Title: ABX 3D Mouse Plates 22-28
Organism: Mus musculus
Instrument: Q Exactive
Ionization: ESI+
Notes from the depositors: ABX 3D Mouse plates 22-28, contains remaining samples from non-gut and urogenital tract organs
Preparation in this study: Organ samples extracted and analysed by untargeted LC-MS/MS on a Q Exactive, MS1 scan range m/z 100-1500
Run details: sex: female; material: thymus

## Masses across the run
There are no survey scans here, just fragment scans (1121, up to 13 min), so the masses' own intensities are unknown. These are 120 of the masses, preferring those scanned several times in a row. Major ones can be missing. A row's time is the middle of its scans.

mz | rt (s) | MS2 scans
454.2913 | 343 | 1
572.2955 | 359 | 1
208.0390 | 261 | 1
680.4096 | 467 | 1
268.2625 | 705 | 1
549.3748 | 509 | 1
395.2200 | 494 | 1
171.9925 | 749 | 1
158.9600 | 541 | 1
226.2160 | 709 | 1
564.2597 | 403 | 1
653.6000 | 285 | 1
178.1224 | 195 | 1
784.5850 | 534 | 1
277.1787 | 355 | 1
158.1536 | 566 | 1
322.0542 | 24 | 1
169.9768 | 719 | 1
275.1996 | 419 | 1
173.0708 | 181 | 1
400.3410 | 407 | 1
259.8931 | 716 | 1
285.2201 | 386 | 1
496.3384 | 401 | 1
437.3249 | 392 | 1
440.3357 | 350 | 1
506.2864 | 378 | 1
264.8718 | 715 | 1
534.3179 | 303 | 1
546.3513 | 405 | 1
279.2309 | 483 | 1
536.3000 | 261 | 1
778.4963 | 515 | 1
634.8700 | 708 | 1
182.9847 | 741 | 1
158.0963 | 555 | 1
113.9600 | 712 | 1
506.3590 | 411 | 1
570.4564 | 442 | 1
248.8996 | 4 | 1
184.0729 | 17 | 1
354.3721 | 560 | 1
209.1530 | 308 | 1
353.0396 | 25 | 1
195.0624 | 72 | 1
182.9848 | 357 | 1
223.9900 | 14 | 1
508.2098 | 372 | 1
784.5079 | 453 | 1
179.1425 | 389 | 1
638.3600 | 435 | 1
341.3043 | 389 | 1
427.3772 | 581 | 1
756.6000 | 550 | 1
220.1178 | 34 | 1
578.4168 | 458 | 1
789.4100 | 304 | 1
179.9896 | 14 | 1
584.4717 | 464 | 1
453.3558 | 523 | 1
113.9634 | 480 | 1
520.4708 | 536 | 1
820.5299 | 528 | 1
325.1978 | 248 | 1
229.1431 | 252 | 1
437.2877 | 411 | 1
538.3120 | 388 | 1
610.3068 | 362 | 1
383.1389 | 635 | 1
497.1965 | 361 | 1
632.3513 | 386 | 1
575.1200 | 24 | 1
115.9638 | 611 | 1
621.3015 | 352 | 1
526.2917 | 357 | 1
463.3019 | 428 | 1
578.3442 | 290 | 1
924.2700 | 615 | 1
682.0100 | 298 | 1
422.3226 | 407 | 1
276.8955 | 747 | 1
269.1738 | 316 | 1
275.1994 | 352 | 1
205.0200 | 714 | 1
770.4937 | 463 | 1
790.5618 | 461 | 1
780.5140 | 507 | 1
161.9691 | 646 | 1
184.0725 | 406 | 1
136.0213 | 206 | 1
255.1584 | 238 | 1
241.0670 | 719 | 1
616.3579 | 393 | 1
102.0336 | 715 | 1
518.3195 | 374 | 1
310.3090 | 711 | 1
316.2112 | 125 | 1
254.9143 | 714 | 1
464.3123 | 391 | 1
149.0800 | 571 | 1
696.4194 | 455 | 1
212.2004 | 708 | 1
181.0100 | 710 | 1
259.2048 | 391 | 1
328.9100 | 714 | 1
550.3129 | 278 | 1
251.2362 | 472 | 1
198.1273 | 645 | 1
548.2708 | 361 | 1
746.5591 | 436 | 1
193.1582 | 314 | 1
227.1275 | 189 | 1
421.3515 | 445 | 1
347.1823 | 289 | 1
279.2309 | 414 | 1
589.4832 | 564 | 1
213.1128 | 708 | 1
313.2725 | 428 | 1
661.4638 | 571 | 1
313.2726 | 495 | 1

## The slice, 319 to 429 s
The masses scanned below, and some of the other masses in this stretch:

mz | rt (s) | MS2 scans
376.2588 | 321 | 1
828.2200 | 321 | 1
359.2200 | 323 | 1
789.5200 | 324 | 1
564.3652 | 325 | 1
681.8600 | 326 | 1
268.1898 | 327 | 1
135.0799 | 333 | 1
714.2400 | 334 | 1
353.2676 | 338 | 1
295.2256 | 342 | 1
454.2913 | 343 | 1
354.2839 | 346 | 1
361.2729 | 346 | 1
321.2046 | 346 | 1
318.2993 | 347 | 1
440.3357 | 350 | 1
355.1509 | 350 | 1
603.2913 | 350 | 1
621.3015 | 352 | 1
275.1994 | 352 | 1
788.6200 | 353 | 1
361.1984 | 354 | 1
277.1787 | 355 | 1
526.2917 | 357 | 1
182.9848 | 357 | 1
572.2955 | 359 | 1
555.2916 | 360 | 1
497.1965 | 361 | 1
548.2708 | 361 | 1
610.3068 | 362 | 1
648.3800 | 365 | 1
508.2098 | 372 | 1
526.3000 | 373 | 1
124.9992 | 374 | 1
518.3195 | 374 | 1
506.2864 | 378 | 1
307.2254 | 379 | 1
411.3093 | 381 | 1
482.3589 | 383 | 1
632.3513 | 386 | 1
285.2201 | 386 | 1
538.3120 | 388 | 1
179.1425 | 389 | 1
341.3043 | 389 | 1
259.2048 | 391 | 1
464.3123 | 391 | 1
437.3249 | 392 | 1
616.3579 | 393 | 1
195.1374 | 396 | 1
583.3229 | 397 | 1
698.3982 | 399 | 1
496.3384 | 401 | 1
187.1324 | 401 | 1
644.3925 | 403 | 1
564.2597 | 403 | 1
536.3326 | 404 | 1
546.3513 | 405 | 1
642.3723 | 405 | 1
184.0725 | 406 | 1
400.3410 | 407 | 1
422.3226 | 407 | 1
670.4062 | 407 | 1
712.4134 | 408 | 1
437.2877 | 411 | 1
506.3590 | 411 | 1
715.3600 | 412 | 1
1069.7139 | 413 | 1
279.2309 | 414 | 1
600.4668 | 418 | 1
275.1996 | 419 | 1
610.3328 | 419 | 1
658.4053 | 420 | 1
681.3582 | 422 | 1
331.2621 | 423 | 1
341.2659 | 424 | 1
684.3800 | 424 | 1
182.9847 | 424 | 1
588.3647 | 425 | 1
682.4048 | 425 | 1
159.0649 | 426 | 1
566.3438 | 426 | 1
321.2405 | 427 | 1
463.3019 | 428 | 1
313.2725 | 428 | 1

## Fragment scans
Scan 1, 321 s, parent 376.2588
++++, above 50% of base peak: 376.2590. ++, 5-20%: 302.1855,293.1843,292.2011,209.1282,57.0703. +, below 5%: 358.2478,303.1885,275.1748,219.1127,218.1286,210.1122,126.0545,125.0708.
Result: The ion is C21H34N3O3+. Confidence 0.93. Likely class: Benzene and substituted derivatives.
Peak formulas, by exact mass: 57.0703 C4H9+; 125.0708 C6H9N2O+; 126.0545 C6H8NO2+; 209.1282 C11H17N2O2+; 210.1122 C11H16NO3+; 218.1286 C12H16N3O+; 219.1127 C12H15N2O2+; 275.1748 C16H23N2O2+; 292.2011 C16H26N3O2+; 293.1843 C16H25N2O3+; 302.1855 C17H24N3O2+; 358.2478 C21H32N3O2+; 376.2590 C21H34N3O3+ precursor

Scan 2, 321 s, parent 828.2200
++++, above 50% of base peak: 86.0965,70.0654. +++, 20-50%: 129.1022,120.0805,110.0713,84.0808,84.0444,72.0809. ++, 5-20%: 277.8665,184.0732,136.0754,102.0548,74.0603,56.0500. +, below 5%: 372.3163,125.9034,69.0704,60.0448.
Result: Fragments with one fitting formula: 136.0754 C8H10NO+, 129.1022 C6H13N2O+, 120.0805 C8H10N+, 110.0713 C5H8N3+, 102.0548 C4H8NO2+, 86.0965 C5H12N+, 84.0808 C5H10N+, 84.0444 C4H6NO+, 74.0603 C3H8NO+, 72.0809 C4H10N+, 70.0654 C4H8N+, 56.0500 C3H6N+. Commonly read as 120.0805 (phenylalanine immonium), 110.0713 (histidine immonium), 84.0808 (lysine or pipecolate immonium), though other structures fit. No formula scored well. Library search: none.

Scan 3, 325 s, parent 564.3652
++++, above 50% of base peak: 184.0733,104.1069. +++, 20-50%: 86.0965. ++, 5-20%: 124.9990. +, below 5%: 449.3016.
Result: [M+H]+ of PC 20:1, C28H54NO8P. Confidence 0.95.
Peak formulas, by exact mass: 86.0965 C5H12N+; 104.1069 C5H14NO+; 124.9990 C2H6O4P+; 184.0733 C5H15NO4P+; 449.3016 C23H46O6P+

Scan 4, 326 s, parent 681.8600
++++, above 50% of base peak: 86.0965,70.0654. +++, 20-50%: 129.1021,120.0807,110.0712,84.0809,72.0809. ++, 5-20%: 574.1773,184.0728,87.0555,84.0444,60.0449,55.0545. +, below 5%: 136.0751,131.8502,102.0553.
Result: Fragments with one fitting formula: 129.1021 C6H13N2O+, 120.0807 C8H10N+, 110.0712 C5H8N3+, 87.0555 C3H7N2O+, 86.0965 C5H12N+, 84.0809 C5H10N+, 84.0444 C4H6NO+, 72.0809 C4H10N+, 70.0654 C4H8N+, 60.0449 C2H6NO+, 55.0545 C4H7+. Commonly read as 120.0807 (phenylalanine immonium), 110.0712 (histidine immonium), 84.0809 (lysine or pipecolate immonium), though other structures fit. No formula scored well. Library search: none.

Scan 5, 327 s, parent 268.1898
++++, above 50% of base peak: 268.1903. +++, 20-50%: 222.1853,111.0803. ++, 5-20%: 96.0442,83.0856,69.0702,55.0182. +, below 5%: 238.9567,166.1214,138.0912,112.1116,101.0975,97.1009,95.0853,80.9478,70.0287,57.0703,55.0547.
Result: C15H26NO3+; most likely C15H25NO3 as [M+H]+. No structure assigned. Confidence 0.83. Likely class: Carboxylic acids and derivatives.
Peak formulas, by exact mass: 55.0182 C3H3O+; 55.0547 C4H7+; 57.0703 C4H9+; 69.0702 C5H9+; 70.0287 C3H4NO+; 83.0856 C6H11+; 95.0853 C7H11+; 96.0442 C5H6NO+; 97.1009 C7H13+; 111.0803 C7H11O+; 112.1116 C7H14N+; 138.0912 C8H12NO+; 166.1214 C10H16NO+; 222.1853 C14H24NO+; 268.1903 C15H26NO3+ precursor

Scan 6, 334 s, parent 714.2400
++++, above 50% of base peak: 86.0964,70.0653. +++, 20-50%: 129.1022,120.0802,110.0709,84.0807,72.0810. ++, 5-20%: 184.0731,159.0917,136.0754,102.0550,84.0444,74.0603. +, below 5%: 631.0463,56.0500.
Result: Fragments with one fitting formula: 159.0917 C10H11N2+, 136.0754 C8H10NO+, 129.1022 C6H13N2O+, 120.0802 C8H10N+, 110.0709 C5H8N3+, 102.0550 C4H8NO2+, 86.0964 C5H12N+, 84.0807 C5H10N+, 84.0444 C4H6NO+, 74.0603 C3H8NO+, 72.0810 C4H10N+, 70.0653 C4H8N+. Commonly read as 120.0802 (phenylalanine immonium), 110.0709 (histidine immonium), 84.0807 (lysine or pipecolate immonium), though other structures fit. No formula scored well. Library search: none.

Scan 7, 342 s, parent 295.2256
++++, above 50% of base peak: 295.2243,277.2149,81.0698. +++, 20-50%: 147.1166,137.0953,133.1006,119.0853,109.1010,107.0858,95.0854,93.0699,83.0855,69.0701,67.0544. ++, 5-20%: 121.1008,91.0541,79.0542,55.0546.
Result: Level 3: C18H30O3 | [M+H]+ | FA 18:3;O or isomer. The places of the oxygens and of any double bond are not determined. Belongs to fatty acid.
Peak formulas, by exact mass: 55.0546 C4H7+; 67.0544 C5H7+; 69.0701 C5H9+; 79.0542 C6H7+; 81.0698 C6H9+; 83.0855 C6H11+; 91.0541 C7H7+; 93.0699 C7H9+; 95.0854 C7H11+; 107.0858 C8H11+; 109.1010 C8H13+; 119.0853 C9H11+; 121.1008 C9H13+; 133.1006 C10H13+; 137.0953 C9H13O+; 147.1166 C11H15+; 277.2149 C18H29O2+; 295.2243 C18H31O3+ precursor

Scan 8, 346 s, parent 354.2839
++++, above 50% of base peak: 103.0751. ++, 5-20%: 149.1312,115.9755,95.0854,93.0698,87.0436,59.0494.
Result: C17H40NO6+; most likely C17H36O6 as [M+NH4]+. No structure assigned. Confidence 0.91. Likely class: Organooxygen compounds.
Peak formulas, by exact mass: 59.0494 C3H7O+; 87.0436 C4H7O2+; 93.0698 C7H9+; 95.0854 C7H11+; 103.0751 C5H11O2+
Candidates for C17H36O6 [M+NH4]+, with the chance of each: CCCCOCCOCCOCOCCOCCOCCCC: 42%; something else: 58%

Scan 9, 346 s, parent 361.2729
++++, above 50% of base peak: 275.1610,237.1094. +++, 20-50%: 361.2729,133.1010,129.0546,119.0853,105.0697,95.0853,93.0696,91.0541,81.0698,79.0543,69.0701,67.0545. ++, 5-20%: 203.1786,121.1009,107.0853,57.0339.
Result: The ion is C23H37O3+. Confidence 1.00.
Peak formulas, by exact mass: 57.0339 C3H5O+; 67.0545 C5H7+; 69.0701 C5H9+; 79.0543 C6H7+; 81.0698 C6H9+; 91.0541 C7H7+; 93.0696 C7H9+; 95.0853 C7H11+; 105.0697 C8H9+; 107.0853 C8H11+; 119.0853 C9H11+; 121.1009 C9H13+; 129.0546 C6H9O3+; 133.1010 C10H13+; 203.1786 C15H23+; 361.2729 C23H37O3+ precursor

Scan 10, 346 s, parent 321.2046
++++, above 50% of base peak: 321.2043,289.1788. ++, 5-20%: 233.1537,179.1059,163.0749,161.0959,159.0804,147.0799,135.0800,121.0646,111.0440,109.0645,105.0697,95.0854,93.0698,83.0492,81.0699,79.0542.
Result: The ion is C19H29O4+. Confidence 1.00.
Peak formulas, by exact mass: 79.0542 C6H7+; 81.0699 C6H9+; 83.0492 C5H7O+; 93.0698 C7H9+; 95.0854 C7H11+; 105.0697 C8H9+; 109.0645 C7H9O+; 111.0440 C6H7O2+; 121.0646 C8H9O+; 135.0800 C9H11O+; 147.0799 C10H11O+; 159.0804 C11H11O+; 161.0959 C11H13O+; 163.0749 C10H11O2+; 179.1059 C11H15O2+; 233.1537 C15H21O2+; 289.1788 C18H25O3+; 321.2043 C19H29O4+ precursor
Candidates for C19H28O4 [M+H]+, with the chance of each: CCC(=O)C=CC1=C(CCCCCCCC(=O)OC)C(=O)CC1: 11%; CCC1=C(C=CC(=O)CCCCCCCC(=O)OC)CCC1=O: 8%; something else: 81%

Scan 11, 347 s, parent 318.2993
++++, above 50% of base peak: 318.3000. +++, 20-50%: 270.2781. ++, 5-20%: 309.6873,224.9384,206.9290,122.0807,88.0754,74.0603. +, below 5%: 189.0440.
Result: The ion is C18H40NO3+. Confidence 0.99.
Peak formulas, by exact mass: 74.0603 C3H8NO+; 88.0754 C4H10NO+; 122.0807 C4H12NO3+; 270.2781 C17H36NO+; 318.3000 C18H40NO3+ precursor
Candidates for C18H39NO3 [M+H]+, with the chance of each: N,N-bis(2-hydroxyethyl)tetradecan-1-amine oxide, CCCCCCCCCCCCCC[N+]([O-])(CCO)CCO: 27%; something else: 73%

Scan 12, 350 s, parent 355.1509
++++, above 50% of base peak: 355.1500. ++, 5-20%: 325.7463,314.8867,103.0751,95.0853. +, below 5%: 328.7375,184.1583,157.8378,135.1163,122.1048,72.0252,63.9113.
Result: Tentative composition C19H24NaO5+. This ion alone may not settle the call.

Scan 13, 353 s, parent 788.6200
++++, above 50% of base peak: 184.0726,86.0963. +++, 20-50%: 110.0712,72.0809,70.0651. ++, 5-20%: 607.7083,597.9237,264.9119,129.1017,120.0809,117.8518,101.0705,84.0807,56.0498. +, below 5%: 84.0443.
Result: Fragments with one fitting formula: 120.0809 C8H10N+, 110.0712 C5H8N3+, 101.0705 C4H9N2O+, 86.0963 C5H12N+, 84.0807 C5H10N+, 72.0809 C4H10N+, 70.0651 C4H8N+, 56.0498 C3H6N+. Commonly read as 110.0712 (histidine immonium), 70.0651 (proline immonium), though other structures fit. No formula scored well. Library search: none.

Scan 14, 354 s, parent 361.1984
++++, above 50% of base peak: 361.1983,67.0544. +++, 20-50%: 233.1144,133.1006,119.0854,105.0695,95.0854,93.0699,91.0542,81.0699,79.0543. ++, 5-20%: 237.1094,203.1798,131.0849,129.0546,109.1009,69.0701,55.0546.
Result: Tentative composition C19H30NaO5+. Confidence 0.69.
Peak formulas, by exact mass: 55.0546 C4H7+; 67.0544 C5H7+; 69.0701 C5H9+; 79.0543 C6H7+; 81.0699 C6H9+; 91.0542 C7H7+; 93.0699 C7H9+; 95.0854 C7H11+; 105.0695 C8H9+; 109.1009 C8H13+; 119.0854 C9H11+; 129.0546 C6H9O3+; 131.0849 C10H11+; 133.1006 C10H13+; 203.1798 C15H23+; 233.1144 C12H18NaO3+; 237.1094 C11H18NaO4+; 361.1983 C19H30NaO5+ precursor

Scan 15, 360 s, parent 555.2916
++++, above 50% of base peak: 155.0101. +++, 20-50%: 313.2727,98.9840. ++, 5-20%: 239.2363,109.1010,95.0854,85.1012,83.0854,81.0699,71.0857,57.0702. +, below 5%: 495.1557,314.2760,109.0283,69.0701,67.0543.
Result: Likely the lipid LPI 16:0 (C25H49O12P, [M+H-H2O]+). Confidence 0.83.
Peak formulas, by exact mass: 57.0702 C4H9+; 67.0543 C5H7+; 69.0701 C5H9+; 71.0857 C5H11+; 81.0699 C6H9+; 83.0854 C6H11+; 85.1012 C6H13+; 95.0854 C7H11+; 98.9840 H4O4P+; 109.0283 C6H5O2+; 109.1010 C8H13+; 155.0101 C3H8O5P+; 239.2363 C16H31O+; 313.2727 C19H37O3+

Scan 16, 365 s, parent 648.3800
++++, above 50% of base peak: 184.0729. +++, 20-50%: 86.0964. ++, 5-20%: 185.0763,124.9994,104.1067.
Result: Fragments with one fitting formula: 104.1067 C5H14NO+, 86.0964 C5H12N+. No formula scored well. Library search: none.

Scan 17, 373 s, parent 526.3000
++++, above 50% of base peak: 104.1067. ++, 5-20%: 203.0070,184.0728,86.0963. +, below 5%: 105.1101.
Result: Fragments with one fitting formula: 104.1067 C5H14NO+, 86.0963 C5H12N+. Commonly read as 104.1067 (choline), though other structures fit. No formula scored well. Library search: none.

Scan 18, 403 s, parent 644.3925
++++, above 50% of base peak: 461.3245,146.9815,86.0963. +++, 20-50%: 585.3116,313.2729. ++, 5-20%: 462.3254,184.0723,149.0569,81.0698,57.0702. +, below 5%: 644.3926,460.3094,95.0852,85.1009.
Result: Fragments with one fitting formula: 86.0963 C5H12N+, 81.0698 C6H9+, 57.0702 C4H9+. No formula scored well. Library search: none.

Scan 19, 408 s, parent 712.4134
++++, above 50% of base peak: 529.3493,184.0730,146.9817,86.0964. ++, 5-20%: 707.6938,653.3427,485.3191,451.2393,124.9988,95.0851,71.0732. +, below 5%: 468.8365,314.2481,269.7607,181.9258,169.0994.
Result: Tentative composition C35H64NNaO10P+. Confidence 0.87. Likely class: Glycerophospholipids.
Peak formulas, by exact mass: 86.0964 C5H12N+; 95.0851 C7H11+; 146.9817 C2H5NaO4P+; 314.2481 C21H32NO+; 653.3427 C32H55NaO10P+

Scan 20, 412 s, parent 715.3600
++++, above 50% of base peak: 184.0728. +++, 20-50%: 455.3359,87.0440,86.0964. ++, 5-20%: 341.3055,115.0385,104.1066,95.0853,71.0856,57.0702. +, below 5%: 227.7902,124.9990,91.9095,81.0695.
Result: Fragments with one fitting formula: 115.0385 C5H7O3+, 104.1066 C5H14NO+, 95.0853 C7H11+, 87.0440 C4H7O2+, 86.0964 C5H12N+, 71.0856 C5H11+, 57.0702 C4H9+. Commonly read as 104.1066 (choline), though other structures fit. No formula scored well. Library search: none.

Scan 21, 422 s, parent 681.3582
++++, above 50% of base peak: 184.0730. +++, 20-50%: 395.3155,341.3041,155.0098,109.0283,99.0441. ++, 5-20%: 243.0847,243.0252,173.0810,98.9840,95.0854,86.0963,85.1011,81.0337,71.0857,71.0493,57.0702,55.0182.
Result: Fragments with one fitting formula: 109.0283 C6H5O2+, 99.0441 C5H7O2+, 95.0854 C7H11+, 86.0963 C5H12N+, 85.1011 C6H13+, 81.0337 C5H5O+, 71.0857 C5H11+, 71.0493 C4H7O+, 57.0702 C4H9+, 55.0182 C3H3O+. No formula scored well. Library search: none.

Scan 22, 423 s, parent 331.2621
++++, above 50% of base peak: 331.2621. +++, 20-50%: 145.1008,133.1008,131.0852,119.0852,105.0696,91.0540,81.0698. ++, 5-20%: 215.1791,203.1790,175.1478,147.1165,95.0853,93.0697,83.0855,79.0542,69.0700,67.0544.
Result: C22H35O2+; most likely C22H34O2 as [M+H]+. No structure assigned. Confidence 0.81. Likely class: Fatty Acyls.
Peak formulas, by exact mass: 67.0544 C5H7+; 69.0700 C5H9+; 79.0542 C6H7+; 81.0698 C6H9+; 83.0855 C6H11+; 91.0540 C7H7+; 93.0697 C7H9+; 95.0853 C7H11+; 105.0696 C8H9+; 119.0852 C9H11+; 131.0852 C10H11+; 133.1008 C10H13+; 145.1008 C11H13+; 147.1165 C11H15+; 175.1478 C13H19+; 203.1790 C15H23+; 215.1791 C16H23+; 331.2621 C22H35O2+ precursor

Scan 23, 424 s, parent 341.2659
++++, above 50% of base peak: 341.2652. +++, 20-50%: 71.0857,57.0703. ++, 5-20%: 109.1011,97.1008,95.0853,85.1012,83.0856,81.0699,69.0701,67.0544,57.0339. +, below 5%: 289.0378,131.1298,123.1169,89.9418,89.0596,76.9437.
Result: Tentatively Triethylene Glycol Monododecyl Ether, CCCCCCCCCCCCOCCOCCOCCO or a related isomer (C18H38O4, [M+Na]+). Confidence 0.64. Likely class: Organooxygen compounds. This ion alone may not settle the call.
Peak formulas, by exact mass: 57.0339 C3H5O+; 57.0703 C4H9+; 67.0544 C5H7+; 69.0701 C5H9+; 71.0857 C5H11+; 81.0699 C6H9+; 83.0856 C6H11+; 85.1012 C6H13+; 95.0853 C7H11+; 97.1008 C7H13+; 109.1011 C8H13+; 123.1169 C9H15+; 341.2652 C18H38NaO4+ precursor

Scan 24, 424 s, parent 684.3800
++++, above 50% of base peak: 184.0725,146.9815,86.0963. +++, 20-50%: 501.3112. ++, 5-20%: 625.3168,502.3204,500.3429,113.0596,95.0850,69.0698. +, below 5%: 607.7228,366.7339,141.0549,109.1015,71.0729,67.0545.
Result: Tentative composition C33H60NNaO10P+.
Peak formulas, by exact mass: 67.0545 C5H7+; 69.0698 C5H9+; 86.0963 C5H12N+; 95.0850 C7H11+; 109.1015 C8H13+; 113.0596 C6H9O2+; 141.0549 C7H9O3+; 146.9815 C2H5NaO4P+

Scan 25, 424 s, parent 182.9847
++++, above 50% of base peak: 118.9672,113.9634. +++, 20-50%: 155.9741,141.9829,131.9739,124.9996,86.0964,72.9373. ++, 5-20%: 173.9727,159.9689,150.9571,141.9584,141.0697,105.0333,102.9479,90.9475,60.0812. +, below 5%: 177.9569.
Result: Likely inorganic or metal-containing ion. Confidence 0.80.

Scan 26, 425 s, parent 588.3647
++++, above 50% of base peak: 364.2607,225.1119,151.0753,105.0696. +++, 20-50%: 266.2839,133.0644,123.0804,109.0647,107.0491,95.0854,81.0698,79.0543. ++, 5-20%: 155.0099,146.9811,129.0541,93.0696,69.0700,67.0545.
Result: Tentative composition C30H55NO8P+. This ion alone may not settle the call. Confidence 0.52.
Peak formulas, by exact mass: 67.0545 C5H7+; 69.0700 C5H9+; 79.0543 C6H7+; 81.0698 C6H9+; 93.0696 C7H9+; 95.0854 C7H11+; 105.0696 C8H9+; 107.0491 C7H7O+; 109.0647 C7H9O+; 123.0804 C8H11O+; 129.0541 C6H9O3+; 133.0644 C9H9O+; 151.0753 C9H11O2+; 155.0099 C3H8O5P+; 225.1119 C12H17O4+; 266.2839 C18H36N+; 364.2607 C18H39NO4P+

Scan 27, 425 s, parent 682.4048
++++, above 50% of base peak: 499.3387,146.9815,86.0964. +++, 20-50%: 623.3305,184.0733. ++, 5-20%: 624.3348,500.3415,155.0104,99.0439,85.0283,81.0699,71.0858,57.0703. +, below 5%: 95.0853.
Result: C34H62NNaO9P+; most likely C34H62NO9P as [M+Na]+. No structure assigned. Confidence 0.88.
Peak formulas, by exact mass: 57.0703 C4H9+; 71.0858 C5H11+; 81.0699 C6H9+; 85.0283 C4H5O2+; 86.0964 C5H12N+; 95.0853 C7H11+; 99.0439 C5H7O2+; 146.9815 C2H5NaO4P+; 623.3305 C31H53NaO9P+

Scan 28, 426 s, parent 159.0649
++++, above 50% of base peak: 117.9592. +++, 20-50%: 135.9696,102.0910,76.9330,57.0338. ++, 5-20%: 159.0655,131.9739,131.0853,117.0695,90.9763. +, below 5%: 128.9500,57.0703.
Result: Likely inorganic or metal-containing ion. A better scan would help confirm this. Confidence 0.78.

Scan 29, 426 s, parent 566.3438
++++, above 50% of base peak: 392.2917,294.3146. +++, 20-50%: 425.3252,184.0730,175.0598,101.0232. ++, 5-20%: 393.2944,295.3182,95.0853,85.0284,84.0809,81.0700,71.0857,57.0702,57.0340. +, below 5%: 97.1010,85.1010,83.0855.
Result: Tentative composition C27H53NO9P+. Confidence 0.67.
Peak formulas, by exact mass: 57.0340 C3H5O+; 57.0702 C4H9+; 71.0857 C5H11+; 81.0700 C6H9+; 83.0855 C6H11+; 84.0809 C5H10N+; 85.0284 C4H5O2+; 85.1010 C6H13+; 95.0853 C7H11+; 97.1010 C7H13+; 101.0232 C4H5O3+; 175.0598 C7H11O5+; 184.0730 C5H15NO4P+; 294.3146 C20H40N+; 392.2917 C20H43NO4P+; 425.3252 C25H45O5+

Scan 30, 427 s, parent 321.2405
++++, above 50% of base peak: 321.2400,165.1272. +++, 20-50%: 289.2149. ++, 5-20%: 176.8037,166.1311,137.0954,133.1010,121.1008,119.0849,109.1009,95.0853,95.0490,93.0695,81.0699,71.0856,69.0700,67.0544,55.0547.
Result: Losses from the precursor: CH4O to 289.2149. Fragments with one fitting formula: 165.1272 C11H17O+, 133.1010 C10H13+, 121.1008 C9H13+, 119.0849 C9H11+, 109.1009 C8H13+, 95.0853 C7H11+, 95.0490 C6H7O+, 93.0695 C7H9+, 81.0699 C6H9+, 71.0856 C5H11+, 69.0700 C5H9+, 67.0544 C5H7+, 55.0547 C4H7+. Candidate ion formulas, none certain: C20H33O3+ 0.44. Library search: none. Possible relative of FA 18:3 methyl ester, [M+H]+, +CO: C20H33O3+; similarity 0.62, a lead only.

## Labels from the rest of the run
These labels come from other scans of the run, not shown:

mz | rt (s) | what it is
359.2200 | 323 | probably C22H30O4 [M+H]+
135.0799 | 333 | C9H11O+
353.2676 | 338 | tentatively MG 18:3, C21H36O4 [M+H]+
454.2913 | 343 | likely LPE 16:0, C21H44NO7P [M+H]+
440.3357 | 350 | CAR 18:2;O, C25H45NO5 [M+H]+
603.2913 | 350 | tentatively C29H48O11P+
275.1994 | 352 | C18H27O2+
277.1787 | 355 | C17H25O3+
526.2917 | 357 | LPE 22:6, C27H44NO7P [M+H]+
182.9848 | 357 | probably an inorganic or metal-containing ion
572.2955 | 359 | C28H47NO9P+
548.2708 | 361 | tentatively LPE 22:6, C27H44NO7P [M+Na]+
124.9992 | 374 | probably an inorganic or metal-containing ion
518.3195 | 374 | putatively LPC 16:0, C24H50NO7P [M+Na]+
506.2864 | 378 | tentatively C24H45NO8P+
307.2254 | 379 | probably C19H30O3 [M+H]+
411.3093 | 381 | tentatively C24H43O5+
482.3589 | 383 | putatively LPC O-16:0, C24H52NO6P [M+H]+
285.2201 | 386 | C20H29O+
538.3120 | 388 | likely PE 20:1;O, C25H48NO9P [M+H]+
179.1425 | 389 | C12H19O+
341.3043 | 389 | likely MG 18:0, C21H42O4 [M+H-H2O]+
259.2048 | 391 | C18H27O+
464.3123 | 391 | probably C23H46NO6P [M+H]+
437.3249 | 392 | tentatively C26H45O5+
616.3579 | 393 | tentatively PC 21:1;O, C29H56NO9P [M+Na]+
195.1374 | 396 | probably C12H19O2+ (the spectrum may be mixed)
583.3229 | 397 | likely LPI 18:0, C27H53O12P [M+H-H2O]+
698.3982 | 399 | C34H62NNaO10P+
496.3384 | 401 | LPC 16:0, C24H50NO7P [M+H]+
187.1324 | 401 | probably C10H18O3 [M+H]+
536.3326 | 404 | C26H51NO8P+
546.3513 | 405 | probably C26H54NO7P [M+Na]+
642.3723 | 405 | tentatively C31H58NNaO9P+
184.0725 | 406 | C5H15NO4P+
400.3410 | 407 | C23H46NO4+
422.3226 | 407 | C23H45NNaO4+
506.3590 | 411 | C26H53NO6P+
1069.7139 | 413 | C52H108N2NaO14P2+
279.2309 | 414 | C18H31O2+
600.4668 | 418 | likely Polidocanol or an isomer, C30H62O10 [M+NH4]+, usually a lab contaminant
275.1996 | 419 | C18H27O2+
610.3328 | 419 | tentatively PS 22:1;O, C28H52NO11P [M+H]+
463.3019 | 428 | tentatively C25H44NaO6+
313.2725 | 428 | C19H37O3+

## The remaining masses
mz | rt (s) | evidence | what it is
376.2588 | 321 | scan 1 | C21H34N3O3+
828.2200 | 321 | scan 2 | unknown
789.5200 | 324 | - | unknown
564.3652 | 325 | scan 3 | PC 20:1, C28H54NO8P [M+H]+
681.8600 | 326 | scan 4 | unknown
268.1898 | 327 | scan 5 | probably C15H25NO3 [M+H]+
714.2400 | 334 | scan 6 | unknown
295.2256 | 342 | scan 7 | tentatively FA 18:3;O or an isomer, C18H30O3 [M+H]+
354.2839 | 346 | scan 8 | probably C17H36O6 [M+NH4]+
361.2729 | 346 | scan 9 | C23H37O3+
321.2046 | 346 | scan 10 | C19H29O4+
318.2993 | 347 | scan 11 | C18H40NO3+
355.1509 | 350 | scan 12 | tentatively C19H24NaO5+
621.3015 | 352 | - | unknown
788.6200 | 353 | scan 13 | unknown
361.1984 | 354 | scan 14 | tentatively C19H30NaO5+
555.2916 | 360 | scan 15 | likely LPI 16:0, C25H49O12P [M+H-H2O]+
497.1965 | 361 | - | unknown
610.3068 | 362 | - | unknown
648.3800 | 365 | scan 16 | unknown
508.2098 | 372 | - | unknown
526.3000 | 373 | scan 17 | unknown
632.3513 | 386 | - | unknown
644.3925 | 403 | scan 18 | unknown
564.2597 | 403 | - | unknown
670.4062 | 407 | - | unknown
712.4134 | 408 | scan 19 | tentatively C35H64NNaO10P+
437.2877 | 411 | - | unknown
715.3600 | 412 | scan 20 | unknown
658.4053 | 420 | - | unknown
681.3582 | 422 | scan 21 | unknown
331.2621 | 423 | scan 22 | probably C22H34O2 [M+H]+
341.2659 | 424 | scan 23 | tentatively Triethylene Glycol Monododecyl Ether or an isomer, C18H38O4 [M+Na]+, usually a lab contaminant
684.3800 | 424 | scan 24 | tentatively C33H60NNaO10P+
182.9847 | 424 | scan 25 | probably an inorganic or metal-containing ion
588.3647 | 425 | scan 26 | tentatively C30H55NO8P+
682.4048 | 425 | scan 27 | probably C34H62NO9P [M+Na]+
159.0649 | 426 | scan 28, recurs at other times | probably an inorganic or metal-containing ion (perhaps background, or a peak's tail)
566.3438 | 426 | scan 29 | tentatively C27H53NO9P+
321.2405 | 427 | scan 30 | unknown